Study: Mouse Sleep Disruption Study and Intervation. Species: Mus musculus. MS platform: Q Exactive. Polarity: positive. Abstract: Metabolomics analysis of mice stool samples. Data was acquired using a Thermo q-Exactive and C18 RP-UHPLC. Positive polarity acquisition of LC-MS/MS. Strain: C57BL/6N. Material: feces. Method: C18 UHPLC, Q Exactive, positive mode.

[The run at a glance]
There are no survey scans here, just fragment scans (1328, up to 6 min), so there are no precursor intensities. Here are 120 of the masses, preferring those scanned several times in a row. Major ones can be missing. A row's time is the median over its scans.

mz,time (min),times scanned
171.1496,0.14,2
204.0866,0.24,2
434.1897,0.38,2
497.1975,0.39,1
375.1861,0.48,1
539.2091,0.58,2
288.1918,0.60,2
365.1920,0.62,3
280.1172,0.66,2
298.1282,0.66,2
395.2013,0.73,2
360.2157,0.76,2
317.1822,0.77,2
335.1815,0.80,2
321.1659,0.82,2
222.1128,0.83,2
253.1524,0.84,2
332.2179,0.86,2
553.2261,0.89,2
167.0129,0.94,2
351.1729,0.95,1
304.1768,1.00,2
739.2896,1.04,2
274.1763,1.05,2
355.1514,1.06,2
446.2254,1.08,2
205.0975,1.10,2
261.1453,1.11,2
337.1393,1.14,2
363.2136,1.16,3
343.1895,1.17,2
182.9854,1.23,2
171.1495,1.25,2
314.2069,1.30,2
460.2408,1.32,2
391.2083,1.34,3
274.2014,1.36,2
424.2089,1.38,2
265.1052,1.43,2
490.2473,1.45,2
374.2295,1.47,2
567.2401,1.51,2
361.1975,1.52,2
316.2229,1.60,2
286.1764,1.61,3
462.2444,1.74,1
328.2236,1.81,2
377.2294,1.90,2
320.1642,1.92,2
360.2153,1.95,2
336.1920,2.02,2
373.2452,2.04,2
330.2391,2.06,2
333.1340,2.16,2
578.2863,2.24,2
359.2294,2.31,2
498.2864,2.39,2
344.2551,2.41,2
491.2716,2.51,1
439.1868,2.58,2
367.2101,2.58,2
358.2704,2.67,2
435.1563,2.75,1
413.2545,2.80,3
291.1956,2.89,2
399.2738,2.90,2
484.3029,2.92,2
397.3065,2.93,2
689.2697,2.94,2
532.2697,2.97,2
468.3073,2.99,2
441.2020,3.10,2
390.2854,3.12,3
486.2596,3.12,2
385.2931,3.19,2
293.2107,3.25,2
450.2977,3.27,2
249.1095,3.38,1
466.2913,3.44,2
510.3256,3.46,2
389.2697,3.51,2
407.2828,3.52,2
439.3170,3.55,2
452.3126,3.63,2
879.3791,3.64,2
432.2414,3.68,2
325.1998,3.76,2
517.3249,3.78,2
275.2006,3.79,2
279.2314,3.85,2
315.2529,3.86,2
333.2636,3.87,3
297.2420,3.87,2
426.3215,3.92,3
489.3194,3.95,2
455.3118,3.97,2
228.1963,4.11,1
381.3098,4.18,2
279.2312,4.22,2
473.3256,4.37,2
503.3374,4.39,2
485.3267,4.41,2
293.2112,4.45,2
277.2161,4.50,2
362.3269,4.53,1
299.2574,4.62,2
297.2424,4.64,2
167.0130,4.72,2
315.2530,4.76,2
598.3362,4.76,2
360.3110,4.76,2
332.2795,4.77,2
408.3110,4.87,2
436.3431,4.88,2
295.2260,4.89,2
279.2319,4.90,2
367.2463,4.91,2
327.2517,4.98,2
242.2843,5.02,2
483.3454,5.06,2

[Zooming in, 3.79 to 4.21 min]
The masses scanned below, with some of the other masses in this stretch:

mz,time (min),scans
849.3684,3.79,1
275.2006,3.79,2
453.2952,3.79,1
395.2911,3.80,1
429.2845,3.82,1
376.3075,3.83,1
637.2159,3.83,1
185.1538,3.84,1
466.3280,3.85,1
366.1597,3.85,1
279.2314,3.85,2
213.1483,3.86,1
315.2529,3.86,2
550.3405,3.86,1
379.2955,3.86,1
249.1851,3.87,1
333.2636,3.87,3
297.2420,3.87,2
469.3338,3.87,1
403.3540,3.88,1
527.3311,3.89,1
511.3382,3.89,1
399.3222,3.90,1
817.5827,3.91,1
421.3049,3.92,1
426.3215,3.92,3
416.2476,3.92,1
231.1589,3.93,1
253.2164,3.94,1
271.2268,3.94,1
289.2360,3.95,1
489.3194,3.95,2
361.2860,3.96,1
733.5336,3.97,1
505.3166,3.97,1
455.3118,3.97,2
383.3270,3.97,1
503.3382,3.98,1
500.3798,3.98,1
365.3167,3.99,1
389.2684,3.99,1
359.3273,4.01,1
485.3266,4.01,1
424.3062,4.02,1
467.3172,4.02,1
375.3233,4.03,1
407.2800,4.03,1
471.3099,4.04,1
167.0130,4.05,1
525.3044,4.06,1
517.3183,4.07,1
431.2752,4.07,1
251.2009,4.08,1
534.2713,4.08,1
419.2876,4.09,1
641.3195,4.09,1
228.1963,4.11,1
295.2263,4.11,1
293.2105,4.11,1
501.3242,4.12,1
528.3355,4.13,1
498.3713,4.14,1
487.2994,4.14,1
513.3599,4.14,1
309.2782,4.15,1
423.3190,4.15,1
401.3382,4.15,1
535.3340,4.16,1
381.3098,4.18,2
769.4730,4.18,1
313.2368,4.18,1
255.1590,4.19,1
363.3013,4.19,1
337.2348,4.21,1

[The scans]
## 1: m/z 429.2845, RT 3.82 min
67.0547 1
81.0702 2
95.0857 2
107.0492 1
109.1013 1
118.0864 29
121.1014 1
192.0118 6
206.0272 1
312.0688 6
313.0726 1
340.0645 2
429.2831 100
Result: Ion formula probably C21H42NaO7+. This ion alone may not settle the call.

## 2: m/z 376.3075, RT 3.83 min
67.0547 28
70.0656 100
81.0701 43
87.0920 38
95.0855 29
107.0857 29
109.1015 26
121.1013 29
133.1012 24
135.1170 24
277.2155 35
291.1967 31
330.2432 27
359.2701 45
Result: Ion formula probably C20H42NO5+. Estimated probability 0.59.
Peaks: 277.2155 C18H29O2+ | 135.1170 C10H15+ | 133.1012 C10H13+ | 121.1013 C9H13+ | 109.1015 C8H13+ | 107.0857 C8H11+ | 95.0855 C7H11+ | 81.0701 C6H9+ | 67.0547 C5H7+

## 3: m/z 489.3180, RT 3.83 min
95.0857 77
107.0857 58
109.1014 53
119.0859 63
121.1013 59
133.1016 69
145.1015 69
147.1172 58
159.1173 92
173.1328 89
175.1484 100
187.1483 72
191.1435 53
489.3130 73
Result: C29H45O6+; most likely C29H44O6 as [M+H]+. No structure assigned. Estimated probability 0.78.
Peaks: 191.1435 C13H19O+ | 187.1483 C14H19+ | 175.1484 C13H19+ | 173.1328 C13H17+ | 159.1173 C12H15+ | 147.1172 C11H15+ | 145.1015 C11H13+ | 133.1016 C10H13+ | 121.1013 C9H13+ | 119.0859 C9H11+ | 109.1014 C8H13+ | 107.0857 C8H11+ | 95.0857 C7H11+
Chance of each structure for C29H44O6 [M+H]+: CC1(C)CCC2(C(=O)O)CCC3=C(CCC4C3(C)CCC3C4(C)CC(O)C(O)C3(C)C(=O)O)C2C1: 0.28 | not listed: 0.72

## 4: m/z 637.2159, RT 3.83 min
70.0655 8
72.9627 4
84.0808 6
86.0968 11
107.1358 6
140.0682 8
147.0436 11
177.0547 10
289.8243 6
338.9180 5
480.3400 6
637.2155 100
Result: Ion formula probably C34H34N2NaO9+. This ion alone may not settle the call. Estimated probability 0.74.
Peaks: 637.2155 C34H34N2NaO9+ (precursor) | 177.0547 C10H9O3+ | 147.0436 C9H7O2+ | 140.0682 C5H11NNaO2+ | 86.0968 C5H12N+ | 84.0808 C5H10N+ | 70.0655 C4H8N+

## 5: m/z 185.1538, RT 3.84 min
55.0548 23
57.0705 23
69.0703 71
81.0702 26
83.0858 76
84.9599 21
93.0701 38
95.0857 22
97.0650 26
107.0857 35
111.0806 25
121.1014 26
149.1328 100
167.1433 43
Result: [M+H]+ of C11H20O2; probably delta-Undecalactone, CCCCCCC1CCCC(=O)O1 or a near isomer. Estimated probability 0.80.
Peaks: 167.1433 C11H19O+ (loss of H2O) | 149.1328 C11H17+ (loss of 2 H2O) | 121.1014 C9H13+ | 111.0806 C7H11O+ (loss of C4H10O) | 107.0857 C8H11+ | 97.0650 C6H9O+ (loss of C5H12O) | 95.0857 C7H11+ (loss of C4H10O2) | 93.0701 C7H9+ | 83.0858 C6H11+ (loss of C5H10O2) | 81.0702 C6H9+ (loss of C5H12O2) | 69.0703 C5H9+ (loss of C6H12O2) | 57.0705 C4H9+ (loss of C7H12O2) | 55.0548 C4H7+ (loss of C7H14O2)
Chance of each structure: delta-Undecalactone, CCCCCCC1CCCC(=O)O1 as [M+H]+: 0.31 | 11-hydroxyundecanoic acid, O=C(O)CCCCCCCCCCO as [M+H-H2O]+: 0.06 | CCCCCCC1(C)CCC(=O)O1 as [M+H]+: 0.04 | not listed: 0.59

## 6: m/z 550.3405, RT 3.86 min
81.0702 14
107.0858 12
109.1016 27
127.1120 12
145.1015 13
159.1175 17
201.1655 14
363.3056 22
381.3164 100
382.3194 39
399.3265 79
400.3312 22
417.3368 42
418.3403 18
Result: C27H52NO8S+; most likely C27H48O8S as [M+NH4]+. No structure assigned.

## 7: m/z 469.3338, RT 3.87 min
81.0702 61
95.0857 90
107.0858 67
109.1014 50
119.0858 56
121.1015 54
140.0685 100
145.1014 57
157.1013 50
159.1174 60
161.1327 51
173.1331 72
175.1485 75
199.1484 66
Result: Small ions: 173.1331 C13H17+, 161.1327 C12H17+, 159.1174 C12H15+, 157.1013 C12H13+, 145.1014 C11H13+, 121.1015 C9H13+, 119.0858 C9H11+, 109.1014 C8H13+, 107.0858 C8H11+, 95.0857 C7H11+, 81.0702 C6H9+.

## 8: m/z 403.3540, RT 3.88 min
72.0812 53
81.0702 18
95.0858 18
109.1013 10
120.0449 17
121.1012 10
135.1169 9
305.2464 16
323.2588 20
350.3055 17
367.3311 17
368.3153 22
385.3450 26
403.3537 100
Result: C22H47N2O4+; most likely C22H46N2O4 as [M+H]+. No structure assigned. Estimated probability 0.81. Class: Fatty Acyls.
Peaks: 403.3537 C22H47N2O4+ (precursor) | 385.3450 C22H45N2O3+ (loss of H2O) | 368.3153 C22H42NO3+ (loss of H2O + NH3) | 367.3311 C22H43N2O2+ (loss of 2 H2O) | 350.3055 C22H40NO2+ (loss of 2 H2O + NH3) | 135.1169 C10H15+ | 121.1012 C9H13+ | 120.0449 C7H6NO+ | 109.1013 C8H13+ | 95.0858 C7H11+ | 81.0702 C6H9+ | 72.0812 C4H10N+

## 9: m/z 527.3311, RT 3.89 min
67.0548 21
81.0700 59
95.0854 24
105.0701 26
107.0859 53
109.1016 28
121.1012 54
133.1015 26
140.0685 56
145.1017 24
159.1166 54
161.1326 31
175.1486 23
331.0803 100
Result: Small ions: 161.1326 C12H17+, 159.1166 C12H15+, 145.1017 C11H13+, 133.1015 C10H13+, 121.1012 C9H13+, 109.1016 C8H13+, 107.0859 C8H11+, 105.0701 C8H9+, 95.0854 C7H11+, 81.0700 C6H9+, 67.0548 C5H7+.

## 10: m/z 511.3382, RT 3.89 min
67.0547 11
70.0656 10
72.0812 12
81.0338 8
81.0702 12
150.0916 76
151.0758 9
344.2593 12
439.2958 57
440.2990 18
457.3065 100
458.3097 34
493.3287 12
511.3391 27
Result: C27H47N2O7+; most likely C27H46N2O7 as [M+H]+. No structure assigned. Estimated probability 0.76.
Peaks: 511.3391 C27H47N2O7+ (precursor) | 493.3287 C27H45N2O6+ (loss of H2O) | 457.3065 C27H41N2O4+ (loss of 3 H2O) | 439.2958 C27H39N2O3+ | 344.2593 C22H34NO2+ (loss of C5H13NO5) | 151.0758 C9H11O2+ | 150.0916 C9H12NO+ | 81.0702 C6H9+ | 81.0338 C5H5O+ | 72.0812 C4H10N+ | 70.0656 C4H8N+ | 67.0547 C5H7+

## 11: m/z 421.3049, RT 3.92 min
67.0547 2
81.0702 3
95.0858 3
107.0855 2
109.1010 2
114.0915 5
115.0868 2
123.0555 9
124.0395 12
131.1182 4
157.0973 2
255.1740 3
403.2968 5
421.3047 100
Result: C22H42N2NaO4+; most likely C22H42N2O4 as [M+Na]+. No structure assigned. This ion alone may not settle the call. Estimated probability 0.86.
Peaks: 421.3047 C22H42N2NaO4+ (precursor) | 157.0973 C7H13N2O2+ | 131.1182 C6H15N2O+ | 124.0395 C6H6NO2+ | 123.0555 C6H7N2O+ | 115.0868 C5H11N2O+ | 114.0915 C6H12NO+ | 109.1010 C8H13+ | 107.0855 C8H11+ | 95.0858 C7H11+ | 81.0702 C6H9+ | 67.0547 C5H7+

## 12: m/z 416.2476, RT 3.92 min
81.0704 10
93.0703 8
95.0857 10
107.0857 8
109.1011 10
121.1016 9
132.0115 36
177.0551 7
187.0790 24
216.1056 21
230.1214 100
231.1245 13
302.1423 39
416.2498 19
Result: Ion formula probably C21H38NO5S+. This scan alone may not settle the call. Estimated probability 0.60.
Peaks: 416.2498 C21H38NO5S+ (precursor) | 302.1423 C14H24NO4S+ (loss of C7H14O) | 230.1214 C11H20NO2S+ (loss of C10H18O3) | 216.1056 C10H18NO2S+ | 187.0790 C9H15O2S+ | 177.0551 C10H9O3+ | 132.0115 C4H6NO2S+ | 121.1016 C9H13+ | 109.1011 C8H13+ | 107.0857 C8H11+ | 95.0857 C7H11+ | 93.0703 C7H9+ | 81.0704 C6H9+

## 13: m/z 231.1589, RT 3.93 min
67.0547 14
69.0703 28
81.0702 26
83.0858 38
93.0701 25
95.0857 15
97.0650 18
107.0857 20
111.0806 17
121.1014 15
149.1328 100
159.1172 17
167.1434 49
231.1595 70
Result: C12H23O4+; most likely C12H22O4 as [M+H]+. No structure assigned. Estimated probability 0.98. Class: Fatty Acyls.
Peaks: 231.1595 C12H23O4+ (precursor) | 167.1434 C11H19O+ (loss of CH2O2 + H2O) | 159.1172 C12H15+ | 149.1328 C11H17+ | 121.1014 C9H13+ | 111.0806 C7H11O+ (loss of C5H12O3) | 107.0857 C8H11+ | 97.0650 C6H9O+ (loss of C6H14O3) | 95.0857 C7H11+ (loss of C5H12O4) | 93.0701 C7H9+ | 83.0858 C6H11+ (loss of C6H12O4) | 81.0702 C6H9+ (loss of C6H14O4) | 69.0703 C5H9+ (loss of C7H14O4) | 67.0547 C5H7+ (loss of C7H16O4)
Chance of each structure for C12H22O4 [M+H]+: Dodecanedioic acid, O=C(O)CCCCCCCCCCC(=O)O: 0.40 | not listed: 0.60

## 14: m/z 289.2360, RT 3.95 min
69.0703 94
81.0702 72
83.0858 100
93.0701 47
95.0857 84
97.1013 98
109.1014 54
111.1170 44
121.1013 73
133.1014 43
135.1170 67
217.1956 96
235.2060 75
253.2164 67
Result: C16H33O4+; most likely C16H32O4 as [M+H]+. No structure assigned. Estimated probability 1.00. Class: Fatty Acyls.
Peaks: 253.2164 C16H29O2+ (loss of 2 H2O) | 235.2060 C16H27O+ (loss of 3 H2O) | 217.1956 C16H25+ | 135.1170 C10H15+ | 133.1014 C10H13+ | 121.1013 C9H13+ | 111.1170 C8H15+ (loss of C8H18O4) | 109.1014 C8H13+ | 97.1013 C7H13+ (loss of C9H20O4) | 95.0857 C7H11+ | 93.0701 C7H9+ | 83.0858 C6H11+ | 81.0702 C6H9+ | 69.0703 C5H9+
Chance of each structure for C16H32O4 [M+H]+: 10,16-dihydroxyhexadecanoic acid, O=C(O)CCCCCCCCC(O)CCCCCCO: 0.13 | 9,16-dihydroxy-palmitic acid, O=C(O)CCCCCCCC(O)CCCCCCCO: 0.05 | 11,16-dihydroxyhexadecanoic acid, O=C(O)CCCCCCCCCC(O)CCCCCO: 0.03 | not listed: 0.79

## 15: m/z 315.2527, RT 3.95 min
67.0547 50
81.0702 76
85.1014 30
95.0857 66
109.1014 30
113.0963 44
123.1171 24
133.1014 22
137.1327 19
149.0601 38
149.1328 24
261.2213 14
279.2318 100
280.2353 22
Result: C18H35O4+; most likely C18H34O4 as [M+H]+. No structure assigned. Estimated probability 0.92. Class: Fatty Acyls.
Peaks: 279.2318 C18H31O2+ (loss of 2 H2O) | 261.2213 C18H29O+ (loss of 3 H2O) | 149.1328 C11H17+ | 137.1327 C10H17+ (loss of C8H18O4) | 133.1014 C10H13+ | 123.1171 C9H15+ (loss of C9H20O4) | 113.0963 C7H13O+ | 109.1014 C8H13+ | 95.0857 C7H11+ | 85.1014 C6H13+ | 81.0702 C6H9+ | 67.0547 C5H7+

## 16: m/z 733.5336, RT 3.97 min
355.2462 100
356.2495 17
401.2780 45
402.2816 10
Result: Tentative formulas, best first: C40H74N2NaO8+ 0.09.

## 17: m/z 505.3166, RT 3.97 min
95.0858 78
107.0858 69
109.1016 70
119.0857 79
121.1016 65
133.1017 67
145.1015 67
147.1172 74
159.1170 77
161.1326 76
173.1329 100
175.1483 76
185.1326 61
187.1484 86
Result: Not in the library, but it fragments like ilexgeninA (CC1CCC2(C(=O)O)CCC3(C)C(=CCC4C5(C)CCC(O)C(C)(C(=O)O)C5CCC43C)C2C1(C)O) offset by +1.9793 = +O -CH2. So [M+H]+ of C29H44O7. The scaffold is a hypothesis.
Peaks: 187.1484 C14H19+ | 185.1326 C14H17+ | 175.1483 C13H19+ | 173.1329 C13H17+ | 161.1326 C12H17+ | 159.1170 C12H15+ | 147.1172 C11H15+ | 145.1015 C11H13+ | 133.1017 C10H13+ | 121.1016 C9H13+ | 119.0857 C9H11+ | 109.1016 C8H13+ | 107.0858 C8H11+ | 95.0858 C7H11+

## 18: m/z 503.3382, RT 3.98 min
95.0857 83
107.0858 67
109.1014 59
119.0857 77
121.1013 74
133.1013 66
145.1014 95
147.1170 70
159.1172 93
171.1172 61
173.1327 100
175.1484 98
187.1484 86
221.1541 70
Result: Tentative: ilexgeninA (C30H46O6, [M+H]+), OC(=O)C12CCC(C)C(C)(O)C1C1=CCC3C4(C)CCC(O)C(C)(C(=O)O)C4CCC3(C)C1(C)CC2, or a close isomer. Belongs to Lipids and lipid-like molecules > Prenol lipids.
Peaks: 221.1541 C14H21O2+ | 187.1484 C14H19+ | 175.1484 C13H19+ | 173.1327 C13H17+ | 171.1172 C13H15+ | 159.1172 C12H15+ | 147.1170 C11H15+ | 145.1014 C11H13+ | 133.1013 C10H13+ | 121.1013 C9H13+ | 119.0857 C9H11+ | 109.1014 C8H13+ | 107.0858 C8H11+ | 95.0857 C7H11+

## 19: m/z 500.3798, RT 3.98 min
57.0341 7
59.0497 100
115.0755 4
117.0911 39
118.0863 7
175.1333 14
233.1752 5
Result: Likely PPG (8), CC(O)COC(C)COC(C)COC(C)COC(C)COC(C)COC(C)COC(C)CO (C24H50O9, [M+NH4]+). Estimated probability 0.72. Class: Organooxygen compounds.
Peaks: 233.1752 C12H25O4+ | 175.1333 C9H19O3+ | 117.0911 C6H13O2+ | 115.0755 C6H11O2+ | 59.0497 C3H7O+ | 57.0341 C3H5O+
Chance of each structure for C24H50O9 [M+NH4]+: PPG (8), CC(O)COC(C)COC(C)COC(C)COC(C)COC(C)COC(C)COC(C)CO: 0.72 | CC(O)COC(C)COC(C)COC(C)COCC(C)OCC(C)OCC(C)OCC(C)O: 0.06 | not listed: 0.22

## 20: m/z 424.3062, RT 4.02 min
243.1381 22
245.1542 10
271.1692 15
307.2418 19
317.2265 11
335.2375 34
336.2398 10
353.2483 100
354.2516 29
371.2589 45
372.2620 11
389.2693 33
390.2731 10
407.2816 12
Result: [M+NH4]+ of C24H38O5; best candidate, uncertain: 7-Ketodeoxycholic acid, CC(CCC(=O)O)C1CCC2C3C(=O)CC4CC(O)CCC4(C)C3CC(O)C12C. Estimated probability 0.64. Class: Steroids and steroid derivatives.
Peaks: 407.2816 C24H39O5+ (loss of NH3) | 389.2693 C24H37O4+ (loss of H2O + NH3) | 371.2589 C24H35O3+ (loss of 2 H2O + NH3) | 353.2483 C24H33O2+ | 335.2375 C24H31O+ | 307.2418 C23H31+
Chance of each structure for C24H38O5 [M+NH4]+: 7-Ketodeoxycholic acid, CC(CCC(=O)O)C1CCC2C3C(=O)CC4CC(O)CCC4(C)C3CC(O)C12C: 0.64 | not listed: 0.36

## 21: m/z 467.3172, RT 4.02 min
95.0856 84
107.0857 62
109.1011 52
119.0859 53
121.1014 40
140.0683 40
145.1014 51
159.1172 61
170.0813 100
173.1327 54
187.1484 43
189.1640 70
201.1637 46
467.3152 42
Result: Elutes with scan 18, and together they fit one molecule, C30H46O6, as [M+H]+ there and [M+H-2H2O]+ here. Going by this scan only: Small ions: 173.1327 C13H17+, 159.1172 C12H15+, 145.1014 C11H13+, 121.1014 C9H13+, 119.0859 C9H11+, 109.1011 C8H13+, 107.0857 C8H11+, 95.0856 C7H11+.

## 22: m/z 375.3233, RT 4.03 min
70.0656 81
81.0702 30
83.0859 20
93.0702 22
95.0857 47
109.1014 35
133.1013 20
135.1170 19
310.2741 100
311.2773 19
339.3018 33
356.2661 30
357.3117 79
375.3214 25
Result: Ion formula probably C20H43N2O4+. Estimated probability 0.74.
Peaks: 375.3214 C20H43N2O4+ (precursor) | 357.3117 C20H41N2O3+ (loss of H2O) | 339.3018 C20H39N2O2+ (loss of 2 H2O) | 310.2741 C19H36NO2+ | 135.1170 C10H15+ | 133.1013 C10H13+ | 109.1014 C8H13+ | 95.0857 C7H11+ | 93.0702 C7H9+ | 83.0859 C6H11+ | 81.0702 C6H9+ | 70.0656 C4H8N+

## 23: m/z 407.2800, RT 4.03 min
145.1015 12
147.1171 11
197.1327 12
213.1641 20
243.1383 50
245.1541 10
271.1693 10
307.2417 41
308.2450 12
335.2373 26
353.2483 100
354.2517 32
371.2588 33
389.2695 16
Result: Appears at about the same time as scan 20, and together they fit one molecule, C24H38O5, as [M+NH4]+ there and [M+H]+ here. From this scan alone: [M+H]+ of 3-alpha-7-beta-12-keto (C24H38O5); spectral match. CC(CCC(=O)O)C1CCC2C3C(O)CC4CC(O)CCC4(C)C3CC(=O)C12C. Compound class: Lipids and lipid-like molecules > Steroids and steroid derivatives.
Peaks: 389.2695 C24H37O4+ (loss of H2O) | 371.2588 C24H35O3+ (loss of 2 H2O) | 353.2483 C24H33O2+ (loss of 3 H2O) | 335.2373 C24H31O+ | 307.2417 C23H31+ | 245.1541 C16H21O2+ (loss of C8H18O3) | 213.1641 C16H21+ (loss of C8H18O5) | 197.1327 C15H17+ | 147.1171 C11H15+ | 145.1015 C11H13+

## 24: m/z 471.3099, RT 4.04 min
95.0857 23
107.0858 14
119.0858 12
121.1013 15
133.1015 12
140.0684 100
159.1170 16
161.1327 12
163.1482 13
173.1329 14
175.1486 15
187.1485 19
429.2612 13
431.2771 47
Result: Ion formula probably C29H43O5+. This scan alone may not settle the call. Estimated probability 0.81.
Peaks: 187.1485 C14H19+ | 175.1486 C13H19+ | 173.1329 C13H17+ | 163.1482 C12H19+ | 161.1327 C12H17+ | 159.1170 C12H15+ | 133.1015 C10H13+ | 121.1013 C9H13+ | 119.0858 C9H11+ | 107.0858 C8H11+ | 95.0857 C7H11+

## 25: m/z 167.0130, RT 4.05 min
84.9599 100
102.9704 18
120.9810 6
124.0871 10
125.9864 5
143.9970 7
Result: Reads as calcium adduct ion (CaC5H7N2O2+). Estimated probability 0.89.

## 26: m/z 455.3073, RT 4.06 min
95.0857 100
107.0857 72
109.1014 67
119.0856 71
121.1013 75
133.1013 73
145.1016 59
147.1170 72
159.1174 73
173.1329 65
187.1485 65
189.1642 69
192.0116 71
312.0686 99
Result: Small ions: 173.1329 C13H17+, 159.1174 C12H15+, 147.1170 C11H15+, 145.1016 C11H13+, 133.1013 C10H13+, 121.1013 C9H13+, 119.0856 C9H11+, 109.1014 C8H13+, 107.0857 C8H11+, 95.0857 C7H11+.

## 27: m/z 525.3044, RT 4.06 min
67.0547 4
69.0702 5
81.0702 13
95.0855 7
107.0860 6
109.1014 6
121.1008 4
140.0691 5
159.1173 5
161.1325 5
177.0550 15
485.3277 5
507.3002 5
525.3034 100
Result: Ion formula probably C26H46NaO9+. This scan alone may not settle the call. Estimated probability 0.76.
Peaks: 525.3034 C26H46NaO9+ (precursor) | 177.0550 C10H9O3+ | 161.1325 C12H17+ | 159.1173 C12H15+ | 121.1008 C9H13+ | 109.1014 C8H13+ | 107.0860 C8H11+ | 95.0855 C7H11+ | 81.0702 C6H9+ | 69.0702 C5H9+ | 67.0547 C5H7+

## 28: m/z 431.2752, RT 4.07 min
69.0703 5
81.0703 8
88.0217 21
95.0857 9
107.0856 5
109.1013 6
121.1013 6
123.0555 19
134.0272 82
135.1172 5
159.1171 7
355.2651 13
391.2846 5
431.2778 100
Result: Ion formula probably C24H40NaO5+. This scan alone may not settle the call. Much of the strong signal is not assigned to this ion.

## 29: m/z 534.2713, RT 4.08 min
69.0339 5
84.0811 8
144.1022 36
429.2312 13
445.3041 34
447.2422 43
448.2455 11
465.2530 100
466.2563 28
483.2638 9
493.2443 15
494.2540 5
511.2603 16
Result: Small ions: 84.0811 C5H10N+, 69.0339 C4H5O+.

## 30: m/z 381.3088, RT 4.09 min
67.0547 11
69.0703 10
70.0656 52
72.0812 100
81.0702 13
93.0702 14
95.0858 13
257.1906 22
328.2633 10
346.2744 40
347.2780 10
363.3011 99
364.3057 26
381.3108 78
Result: C22H41N2O3+; most likely C22H40N2O3 as [M+H]+. No structure assigned. Estimated probability 0.89.
Peaks: 381.3108 C22H41N2O3+ (precursor) | 363.3011 C22H39N2O2+ (loss of H2O) | 346.2744 C22H36NO2+ (loss of H2O + NH3) | 328.2633 C22H34NO+ (loss of 2 H2O + NH3) | 95.0858 C7H11+ | 93.0702 C7H9+ | 81.0702 C6H9+ | 72.0812 C4H10N+ | 70.0656 C4H8N+ | 69.0703 C5H9+ | 67.0547 C5H7+
Chance of each structure for C22H40N2O3 [M+H]+: CCCCCC(O)C=CC1CCC(=O)C1CCCCC(=O)NCCCCN (in silico): 0.10 | not listed: 0.90

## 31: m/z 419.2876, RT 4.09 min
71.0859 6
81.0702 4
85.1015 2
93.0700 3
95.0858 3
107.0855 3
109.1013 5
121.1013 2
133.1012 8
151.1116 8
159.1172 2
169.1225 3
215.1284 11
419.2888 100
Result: Ion formula C22H40N2NaO4+; adduct and structure open. This ion alone may not settle the call. Estimated probability 0.94.
Peaks: 419.2888 C22H40N2NaO4+ (precursor) | 215.1284 C11H19O4+ | 169.1225 C10H17O2+ | 159.1172 C12H15+ | 151.1116 C10H15O+ | 133.1012 C10H13+ | 121.1013 C9H13+ | 109.1013 C8H13+ | 107.0855 C8H11+ | 95.0858 C7H11+ | 93.0700 C7H9+ | 85.1015 C6H13+ | 81.0702 C6H9+ | 71.0859 C5H11+

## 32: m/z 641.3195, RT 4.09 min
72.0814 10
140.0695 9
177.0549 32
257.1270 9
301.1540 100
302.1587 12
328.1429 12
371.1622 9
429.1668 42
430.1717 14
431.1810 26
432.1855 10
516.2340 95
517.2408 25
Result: Small ions: 72.0814 C4H10N+.

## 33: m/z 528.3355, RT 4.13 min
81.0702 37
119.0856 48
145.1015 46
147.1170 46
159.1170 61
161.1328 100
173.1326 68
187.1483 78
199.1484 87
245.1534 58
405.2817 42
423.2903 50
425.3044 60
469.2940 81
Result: Ion formula C31H46NO6+; adduct and structure open. Estimated probability 0.95.
Peaks: 469.2940 C29H41O5+ (loss of C2H5NO) | 425.3044 C28H41O3+ (loss of C3H5NO3) | 423.2903 C28H39O3+ (loss of C3H7NO3) | 405.2817 C28H37O2+ (loss of C3H9NO4) | 245.1534 C16H21O2+ | 199.1484 C15H19+ | 187.1483 C14H19+ | 173.1326 C13H17+ | 161.1328 C12H17+ | 159.1170 C12H15+ | 147.1170 C11H15+ | 145.1015 C11H13+ | 119.0856 C9H11+ | 81.0702 C6H9+

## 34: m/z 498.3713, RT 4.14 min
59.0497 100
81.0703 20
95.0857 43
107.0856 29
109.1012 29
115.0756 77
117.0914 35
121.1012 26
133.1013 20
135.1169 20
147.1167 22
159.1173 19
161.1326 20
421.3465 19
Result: Tentative formulas, best first: C28H53NO4P+ 0.21. Small ions: 161.1326 C12H17+, 159.1173 C12H15+, 147.1167 C11H15+, 135.1169 C10H15+, 133.1013 C10H13+, 121.1012 C9H13+, 117.0914 C6H13O2+, 109.1012 C8H13+, 107.0856 C8H11+, 95.0857 C7H11+, 81.0703 C6H9+, 59.0497 C3H7O+.

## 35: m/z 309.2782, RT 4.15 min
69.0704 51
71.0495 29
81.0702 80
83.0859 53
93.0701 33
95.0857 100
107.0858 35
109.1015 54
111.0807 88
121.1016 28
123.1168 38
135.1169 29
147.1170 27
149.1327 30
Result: Ion formula C20H37O2+; adduct and structure open. Estimated probability 1.00. Class: Fatty Acyls.
Peaks: 149.1327 C11H17+ (loss of C9H20O2) | 147.1170 C11H15+ | 135.1169 C10H15+ (loss of C10H22O2) | 123.1168 C9H15+ (loss of C11H22O2) | 121.1016 C9H13+ (loss of C11H24O2) | 111.0807 C7H11O+ (loss of C13H26O) | 109.1015 C8H13+ | 107.0858 C8H11+ | 95.0857 C7H11+ | 93.0701 C7H9+ | 83.0859 C6H11+ | 81.0702 C6H9+ | 71.0495 C4H7O+ | 69.0704 C5H9+

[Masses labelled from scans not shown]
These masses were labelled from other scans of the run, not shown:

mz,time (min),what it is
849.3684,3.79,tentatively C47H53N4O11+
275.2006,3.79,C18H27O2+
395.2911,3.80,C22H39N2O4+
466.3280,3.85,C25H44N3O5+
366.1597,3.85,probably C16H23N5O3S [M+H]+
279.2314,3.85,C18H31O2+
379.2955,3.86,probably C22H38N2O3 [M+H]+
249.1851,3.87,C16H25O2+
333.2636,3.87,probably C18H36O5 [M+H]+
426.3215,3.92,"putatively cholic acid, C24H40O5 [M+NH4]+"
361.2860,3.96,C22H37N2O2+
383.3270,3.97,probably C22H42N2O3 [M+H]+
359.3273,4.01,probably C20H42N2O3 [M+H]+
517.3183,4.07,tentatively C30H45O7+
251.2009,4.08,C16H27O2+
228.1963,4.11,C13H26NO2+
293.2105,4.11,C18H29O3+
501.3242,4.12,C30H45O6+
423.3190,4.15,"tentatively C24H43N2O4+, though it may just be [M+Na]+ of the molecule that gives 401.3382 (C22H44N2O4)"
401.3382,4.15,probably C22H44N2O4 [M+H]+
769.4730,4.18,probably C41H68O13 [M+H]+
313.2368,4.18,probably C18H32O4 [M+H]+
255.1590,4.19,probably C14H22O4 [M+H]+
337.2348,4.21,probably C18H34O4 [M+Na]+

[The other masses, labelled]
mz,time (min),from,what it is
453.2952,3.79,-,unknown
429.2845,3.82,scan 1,tentatively C21H42NaO7+
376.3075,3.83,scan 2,tentatively C20H42NO5+
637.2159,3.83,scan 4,tentatively C34H34N2NaO9+
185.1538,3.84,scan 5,"likely delta-Undecalactone or an isomer, C11H20O2 [M+H]+"
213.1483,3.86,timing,probably [M+H-H2O]+ of the molecule that gives 231.1589 (C12H22O4)
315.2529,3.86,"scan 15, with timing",probably [M+H-H2O]+ of the molecule that gives 333.2636 (C18H36O5)
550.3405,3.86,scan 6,probably C27H48O8S [M+NH4]+
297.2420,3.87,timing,probably [M+H-2H2O]+ of the molecule that gives 333.2636 (C18H36O5)
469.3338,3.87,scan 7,unknown
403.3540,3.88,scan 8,probably C22H46N2O4 [M+H]+
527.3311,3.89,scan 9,unknown
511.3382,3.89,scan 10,probably C27H46N2O7 [M+H]+
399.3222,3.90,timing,probably [M+H]+ of the molecule that gives 421.3049 (C22H42N2O4)
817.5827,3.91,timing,probably [2M+H]+ of the molecule that gives 426.3215 (putatively cholic acid)
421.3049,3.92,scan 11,probably C22H42N2O4 [M+Na]+
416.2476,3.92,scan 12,tentatively C21H38NO5S+
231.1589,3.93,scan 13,probably C12H22O4 [M+H]+
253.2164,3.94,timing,probably [M+H-2H2O]+ of the molecule that gives 289.2360 (C16H32O4)
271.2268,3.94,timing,probably [M+H-H2O]+ of the molecule that gives 289.2360 (C16H32O4)
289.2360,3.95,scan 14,probably C16H32O4 [M+H]+
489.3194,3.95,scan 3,probably C29H44O6 [M+H]+
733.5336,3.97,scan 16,unknown
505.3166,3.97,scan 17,probably C29H44O7 [M+H]+
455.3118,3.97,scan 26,unknown
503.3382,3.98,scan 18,"tentatively ilexgeninA or an isomer, C30H46O6 [M+H]+"
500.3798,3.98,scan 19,"likely PPG (8), C24H50O9 [M+NH4]+, usually a lab contaminant"
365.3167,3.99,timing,probably [M+H-H2O]+ of the molecule that gives 383.3270 (C22H42N2O3)
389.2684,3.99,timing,probably [M+H-H2O]+ of the molecule that gives 407.2800 (putatively 3-alpha-7-beta-12-keto)
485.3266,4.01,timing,probably [M+H-H2O]+ of the molecule that gives 503.3382 (tentatively ilexgeninA or an isomer)
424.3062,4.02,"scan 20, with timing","tentatively 7-Ketodeoxycholic acid, C24H38O5 [M+NH4]+, though it may just be [M+NH4]+ of the molecule that gives 407.2800 (putatively 3-alpha-7-beta-12-keto)"
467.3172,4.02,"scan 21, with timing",probably [M+H-2H2O]+ of the molecule that gives 503.3382 (tentatively ilexgeninA or an isomer)
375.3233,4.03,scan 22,tentatively C20H43N2O4+
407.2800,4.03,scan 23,"putatively 3-alpha-7-beta-12-keto, C24H38O5 [M+H]+"
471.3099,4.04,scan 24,tentatively C29H43O5+
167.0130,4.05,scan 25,probably a calcium adduct ion
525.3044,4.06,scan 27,tentatively C26H46NaO9+
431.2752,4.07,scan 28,tentatively C24H40NaO5+ (the spectrum may be mixed)
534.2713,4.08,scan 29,unknown
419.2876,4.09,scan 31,probably C22H40N2NaO4+
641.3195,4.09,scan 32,unknown
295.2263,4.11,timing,probably [M+H-H2O]+ of the molecule that gives 313.2368 (C18H32O4)
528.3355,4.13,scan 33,C31H46NO6+
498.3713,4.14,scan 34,unknown
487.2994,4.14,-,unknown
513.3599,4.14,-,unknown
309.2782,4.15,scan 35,C20H37O2+
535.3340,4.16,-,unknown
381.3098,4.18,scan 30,probably C22H40N2O3 [M+H]+
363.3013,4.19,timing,probably [M+H-H2O]+ of the molecule that gives 381.3098 (C22H40N2O3)

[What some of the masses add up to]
- At 3.87 min, 3 masses probably come from one molecule, C18H36O5: 333.2636 [M+H]+, 315.2529 [M+H-H2O]+ and 297.2420 [M+H-2H2O]+.
- At 3.92 min, 2 masses probably come from one molecule, C22H42N2O4: 421.3049 [M+Na]+ and 399.3222 [M+H]+.
- At 3.92 min, 2 masses probably come from one molecule, putatively cholic acid (C24H40O5): 426.3215 [M+NH4]+ and 817.5827 [2M+H]+.
- At 3.93 min, 2 masses probably come from one molecule, C12H22O4: 231.1589 [M+H]+ and 213.1483 [M+H-H2O]+.
- At 3.95 min, 3 masses probably come from one molecule, C16H32O4: 289.2360 [M+H]+, 271.2268 [M+H-H2O]+ and 253.2164 [M+H-2H2O]+.
- At 3.97 min, 2 masses probably come from one molecule, C22H42N2O3: 383.3270 [M+H]+ and 365.3167 [M+H-H2O]+.
- At 3.98 min, 3 masses probably come from one molecule, tentatively ilexgeninA or an isomer (C30H46O6): 503.3382 [M+H]+, 485.3266 [M+H-H2O]+ and 467.3172 [M+H-2H2O]+.
- At 4.03 min, 2 masses probably come from one molecule, putatively 3-alpha-7-beta-12-keto (C24H38O5): 407.2800 [M+H]+ and 389.2684 [M+H-H2O]+.
- At 4.18 min, 2 masses probably come from one molecule, C22H40N2O3: 381.3098 [M+H]+ and 363.3013 [M+H-H2O]+.
- At 4.18 min, 2 masses probably come from one molecule, C18H32O4: 313.2368 [M+H]+ and 295.2263 [M+H-H2O]+.